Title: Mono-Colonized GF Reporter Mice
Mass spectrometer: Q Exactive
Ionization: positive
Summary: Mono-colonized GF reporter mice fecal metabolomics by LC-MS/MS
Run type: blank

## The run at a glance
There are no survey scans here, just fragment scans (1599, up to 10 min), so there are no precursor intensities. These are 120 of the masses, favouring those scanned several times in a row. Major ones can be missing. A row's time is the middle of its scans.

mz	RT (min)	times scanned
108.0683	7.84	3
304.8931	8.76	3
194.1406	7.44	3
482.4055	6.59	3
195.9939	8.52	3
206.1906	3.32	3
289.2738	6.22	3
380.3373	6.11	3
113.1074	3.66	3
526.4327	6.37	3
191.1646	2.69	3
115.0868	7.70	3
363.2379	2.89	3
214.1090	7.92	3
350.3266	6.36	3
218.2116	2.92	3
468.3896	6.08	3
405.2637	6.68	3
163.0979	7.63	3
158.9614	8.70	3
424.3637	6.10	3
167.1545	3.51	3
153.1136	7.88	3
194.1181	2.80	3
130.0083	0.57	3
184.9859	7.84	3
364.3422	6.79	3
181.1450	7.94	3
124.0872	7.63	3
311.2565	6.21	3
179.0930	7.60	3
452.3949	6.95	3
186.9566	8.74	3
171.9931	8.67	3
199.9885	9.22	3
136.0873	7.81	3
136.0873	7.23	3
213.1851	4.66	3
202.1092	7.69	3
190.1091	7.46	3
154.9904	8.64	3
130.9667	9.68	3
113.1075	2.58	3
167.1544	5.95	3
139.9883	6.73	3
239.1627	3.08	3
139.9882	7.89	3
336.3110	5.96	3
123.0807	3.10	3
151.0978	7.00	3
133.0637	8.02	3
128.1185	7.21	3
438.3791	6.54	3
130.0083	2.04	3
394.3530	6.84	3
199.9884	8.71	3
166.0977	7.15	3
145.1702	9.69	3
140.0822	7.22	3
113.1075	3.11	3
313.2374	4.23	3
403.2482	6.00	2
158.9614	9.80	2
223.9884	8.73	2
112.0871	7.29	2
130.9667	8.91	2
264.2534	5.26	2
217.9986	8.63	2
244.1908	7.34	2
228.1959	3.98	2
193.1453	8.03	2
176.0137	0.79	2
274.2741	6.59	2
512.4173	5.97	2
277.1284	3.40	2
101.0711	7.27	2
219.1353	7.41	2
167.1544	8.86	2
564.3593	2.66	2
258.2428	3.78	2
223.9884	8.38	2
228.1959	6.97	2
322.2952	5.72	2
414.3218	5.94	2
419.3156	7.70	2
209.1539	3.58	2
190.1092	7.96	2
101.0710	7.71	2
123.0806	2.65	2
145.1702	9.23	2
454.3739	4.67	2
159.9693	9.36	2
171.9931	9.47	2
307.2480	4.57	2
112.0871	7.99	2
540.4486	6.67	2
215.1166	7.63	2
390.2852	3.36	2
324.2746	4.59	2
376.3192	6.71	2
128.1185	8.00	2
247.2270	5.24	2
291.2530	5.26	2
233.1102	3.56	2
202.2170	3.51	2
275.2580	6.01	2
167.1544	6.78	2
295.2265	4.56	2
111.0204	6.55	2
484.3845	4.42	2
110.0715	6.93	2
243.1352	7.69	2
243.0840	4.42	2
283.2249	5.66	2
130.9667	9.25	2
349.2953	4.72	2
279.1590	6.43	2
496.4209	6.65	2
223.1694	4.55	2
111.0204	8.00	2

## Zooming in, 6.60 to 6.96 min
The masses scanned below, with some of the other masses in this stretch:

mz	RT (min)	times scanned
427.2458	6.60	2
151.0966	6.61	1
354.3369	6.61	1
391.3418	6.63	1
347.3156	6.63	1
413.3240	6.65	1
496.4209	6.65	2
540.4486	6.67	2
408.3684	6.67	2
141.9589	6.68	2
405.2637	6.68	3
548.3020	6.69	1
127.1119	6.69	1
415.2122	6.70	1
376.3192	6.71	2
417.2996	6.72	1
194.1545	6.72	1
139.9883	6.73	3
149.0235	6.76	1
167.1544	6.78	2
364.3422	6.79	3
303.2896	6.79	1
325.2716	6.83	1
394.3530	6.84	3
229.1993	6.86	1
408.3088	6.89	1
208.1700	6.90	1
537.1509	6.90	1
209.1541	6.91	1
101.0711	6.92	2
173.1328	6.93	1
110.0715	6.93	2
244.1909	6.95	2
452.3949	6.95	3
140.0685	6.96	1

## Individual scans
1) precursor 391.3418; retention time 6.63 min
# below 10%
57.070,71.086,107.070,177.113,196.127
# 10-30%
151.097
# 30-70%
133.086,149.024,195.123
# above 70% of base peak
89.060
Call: Likely 2-[2-[2-(2-tetradecoxyethoxy)ethoxy]ethoxy]ethanol, CCCCCCCCCCCCCCOCCOCCOCCOCCO or a close isomer (C22H46O5, [M+H]+). Likely class: Organooxygen compounds.

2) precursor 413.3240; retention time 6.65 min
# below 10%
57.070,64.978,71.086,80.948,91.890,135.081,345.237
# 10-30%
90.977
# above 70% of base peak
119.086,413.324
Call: Elutes with scan 1, and together they fit one molecule, C22H46O5, as [M+H]+ there and [M+Na]+ here. Tentatively 2-[2-[2-(2-tetradecoxyethoxy)ethoxy]ethoxy]ethanol, CCCCCCCCCCCCCCOCCOCCOCCOCCO or a related isomer (C22H46O5, [M+Na]+). Likely class: Organooxygen compounds. This ion alone may not settle the call.

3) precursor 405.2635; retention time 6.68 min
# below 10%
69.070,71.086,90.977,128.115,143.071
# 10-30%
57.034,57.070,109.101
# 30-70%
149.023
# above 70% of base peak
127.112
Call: Fragments: 149.023 C8H5O3+, 127.112 C8H15O+, 57.034 C3H5O+. C24H37O5+; most likely C24H36O5 as [M+H]+. No structure assigned. Likely class: Benzene and substituted derivatives.

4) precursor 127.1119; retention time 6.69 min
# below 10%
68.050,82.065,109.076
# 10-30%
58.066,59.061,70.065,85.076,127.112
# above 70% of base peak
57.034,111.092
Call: Low-mass fragments fit 111.092 C6H11N2+, 85.076 C4H9N2+, 70.065 C4H8N+, 59.061 C2H7N2+, 57.034 C3H5O+. Formula: undetermined. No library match.

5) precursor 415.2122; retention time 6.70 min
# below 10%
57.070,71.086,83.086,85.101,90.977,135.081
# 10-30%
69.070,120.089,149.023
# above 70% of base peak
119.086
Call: C24H31O6+; most likely C24H30O6 as [M+H]+. No structure assigned.
Ranked candidates for C24H30O6 [M+H]+:
  Austinoneol, C=C1C2(C)CC3=C(C)C4(C=CC(=O)OC4(C)C)CCC3(C)C1(C(=O)OC)C(=O)C2O: 0.04
  Talaromycin B, COc1c(C(CC(C)C)OC(C)=O)ccc2oc3c(C(OC)OC)cc(C)cc3c12: 0.04
  Dimethyldibenzylidene sorbitol, Cc1ccc(C2OC3COC(c4ccc(C)c(C)c4)OC3C(C(O)CO)O2)cc1C: 0.04
  none of these: 0.88

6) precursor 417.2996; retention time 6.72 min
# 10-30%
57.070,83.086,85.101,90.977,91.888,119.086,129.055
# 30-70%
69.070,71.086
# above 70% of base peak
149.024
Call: Tentative composition C26H41O4+.

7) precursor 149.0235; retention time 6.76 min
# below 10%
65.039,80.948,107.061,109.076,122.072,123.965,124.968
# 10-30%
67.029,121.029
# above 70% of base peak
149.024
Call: Neutral losses: CO to 121.029. Composition C8H5O3+; not identified further.

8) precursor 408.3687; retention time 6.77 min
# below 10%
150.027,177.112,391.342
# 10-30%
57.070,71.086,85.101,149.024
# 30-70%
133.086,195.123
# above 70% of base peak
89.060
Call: Appears at about the same time as scan 1, and the two masses fit one molecule, C22H46O5, as [M+H]+ there and [M+NH4]+ here. Tentatively 2-[2-[2-(2-tetradecoxyethoxy)ethoxy]ethoxy]ethanol, CCCCCCCCCCCCCCOCCOCCOCCOCCO or a related isomer (C22H46O5, [M+NH4]+). Likely class: Organooxygen compounds.

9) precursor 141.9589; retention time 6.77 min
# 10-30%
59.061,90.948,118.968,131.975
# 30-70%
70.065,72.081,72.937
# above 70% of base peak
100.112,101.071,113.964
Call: Neutral losses: CO to 113.964. Formula: undetermined. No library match.

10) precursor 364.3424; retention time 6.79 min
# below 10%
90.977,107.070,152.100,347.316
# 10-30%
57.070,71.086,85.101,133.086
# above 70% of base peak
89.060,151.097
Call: Tentatively 2-[2-(2-tetradecoxyethoxy)ethoxy]ethanol, CCCCCCCCCCCCCCOCCOCCOCCO or a related isomer (C20H42O4, [M+NH4]+). Likely class: Organooxygen compounds.

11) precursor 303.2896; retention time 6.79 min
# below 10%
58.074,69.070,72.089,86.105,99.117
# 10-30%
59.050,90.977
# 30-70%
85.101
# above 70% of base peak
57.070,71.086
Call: Fragment formulas: 85.101 C6H13+, 71.086 C5H11+, 57.070 C4H9+. Tentatively 1-(1-dodecoxypropan-2-yloxy)propan-2-ol, CCCCCCCCCCCCOCC(C)OCC(C)O or a related isomer (C18H38O3, [M+H]+). Likely class: Organooxygen compounds.

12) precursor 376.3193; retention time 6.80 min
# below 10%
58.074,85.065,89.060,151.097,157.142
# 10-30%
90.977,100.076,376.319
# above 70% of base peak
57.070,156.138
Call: Tentative composition C22H43NNaO2+. This ion alone may not settle the call.

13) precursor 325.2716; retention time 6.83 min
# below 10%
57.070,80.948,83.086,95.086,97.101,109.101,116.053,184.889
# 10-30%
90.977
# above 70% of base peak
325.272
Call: Elutes with scan 11, and the two masses fit one molecule, C18H38O3, as [M+H]+ there and [M+Na]+ here. That would make the ion C18H38NaO3+.

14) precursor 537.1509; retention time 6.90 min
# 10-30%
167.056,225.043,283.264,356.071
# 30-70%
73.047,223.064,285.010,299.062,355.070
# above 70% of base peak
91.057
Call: Likely siloxane background ion.

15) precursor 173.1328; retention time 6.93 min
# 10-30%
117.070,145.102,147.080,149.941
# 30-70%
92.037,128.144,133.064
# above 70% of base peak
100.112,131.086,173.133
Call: Neutral losses: C2H4 to 145.102, C3H6 to 131.086, C4H8 to 117.070. Composition C13H17+; not identified further. A better scan would help confirm this. Much of the strong signal is not assigned to this ion.

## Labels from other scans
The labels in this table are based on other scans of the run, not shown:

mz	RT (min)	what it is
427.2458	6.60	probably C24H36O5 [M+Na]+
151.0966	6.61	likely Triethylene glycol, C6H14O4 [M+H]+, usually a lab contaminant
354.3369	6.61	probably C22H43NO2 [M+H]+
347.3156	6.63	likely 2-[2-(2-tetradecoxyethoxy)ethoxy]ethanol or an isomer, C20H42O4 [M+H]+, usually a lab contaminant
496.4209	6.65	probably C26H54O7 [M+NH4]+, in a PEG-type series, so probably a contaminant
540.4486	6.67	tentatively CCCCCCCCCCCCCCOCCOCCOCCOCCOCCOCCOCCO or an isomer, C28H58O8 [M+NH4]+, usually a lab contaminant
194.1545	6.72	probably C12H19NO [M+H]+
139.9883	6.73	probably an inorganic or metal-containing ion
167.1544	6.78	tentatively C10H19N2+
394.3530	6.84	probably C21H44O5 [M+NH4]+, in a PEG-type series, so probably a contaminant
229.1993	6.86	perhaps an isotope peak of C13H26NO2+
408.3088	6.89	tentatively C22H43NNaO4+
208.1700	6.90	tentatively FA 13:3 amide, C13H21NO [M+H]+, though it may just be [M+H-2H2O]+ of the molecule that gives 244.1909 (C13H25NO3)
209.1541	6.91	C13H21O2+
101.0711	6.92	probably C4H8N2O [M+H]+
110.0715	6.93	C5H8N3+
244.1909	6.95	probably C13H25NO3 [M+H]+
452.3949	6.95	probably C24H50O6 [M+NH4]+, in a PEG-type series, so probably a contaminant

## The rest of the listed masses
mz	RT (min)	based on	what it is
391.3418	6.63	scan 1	likely 2-[2-[2-(2-tetradecoxyethoxy)ethoxy]ethoxy]ethanol or an isomer, C22H46O5 [M+H]+, usually a lab contaminant
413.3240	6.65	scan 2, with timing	probably [M+Na]+ of the molecule that gives 391.3418 (C22H46O5), usually a lab contaminant
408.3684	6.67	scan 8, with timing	probably [M+NH4]+ of the molecule that gives 391.3418 (C22H46O5), usually a lab contaminant
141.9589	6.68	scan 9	not assigned
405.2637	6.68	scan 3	probably C24H36O5 [M+H]+
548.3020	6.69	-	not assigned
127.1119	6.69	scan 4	not assigned
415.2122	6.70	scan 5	probably C24H30O6 [M+H]+
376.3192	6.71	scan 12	tentatively C22H43NNaO2+
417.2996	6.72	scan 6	tentatively C26H41O4+
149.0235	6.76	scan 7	probably C8H5O3+
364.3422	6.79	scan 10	tentatively 2-[2-(2-tetradecoxyethoxy)ethoxy]ethanol or an isomer, C20H42O4 [M+NH4]+, usually a lab contaminant
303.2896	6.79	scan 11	tentatively 1-(1-dodecoxypropan-2-yloxy)propan-2-ol or an isomer, C18H38O3 [M+H]+, usually a lab contaminant
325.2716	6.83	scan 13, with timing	probably [M+Na]+ of the molecule that gives 303.2896 (tentatively 1-(1-dodecoxypropan-2-yloxy)propan-2-ol or an isomer), usually a lab contaminant
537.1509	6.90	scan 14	probably a siloxane background ion
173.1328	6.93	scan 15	probably C13H17+ (the spectrum may be mixed)
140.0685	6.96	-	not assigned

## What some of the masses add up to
- At 6.63 min, 3 masses probably come from one molecule, likely 2-[2-[2-(2-tetradecoxyethoxy)ethoxy]ethoxy]ethanol or an isomer (C22H46O5), usually a lab contaminant: 391.3418 [M+H]+, 413.3240 [M+Na]+ and 408.3684 [M+NH4]+.
- At 6.79 min, 2 masses probably come from one molecule, tentatively 1-(1-dodecoxypropan-2-yloxy)propan-2-ol or an isomer (C18H38O3), usually a lab contaminant: 303.2896 [M+H]+ and 325.2716 [M+Na]+.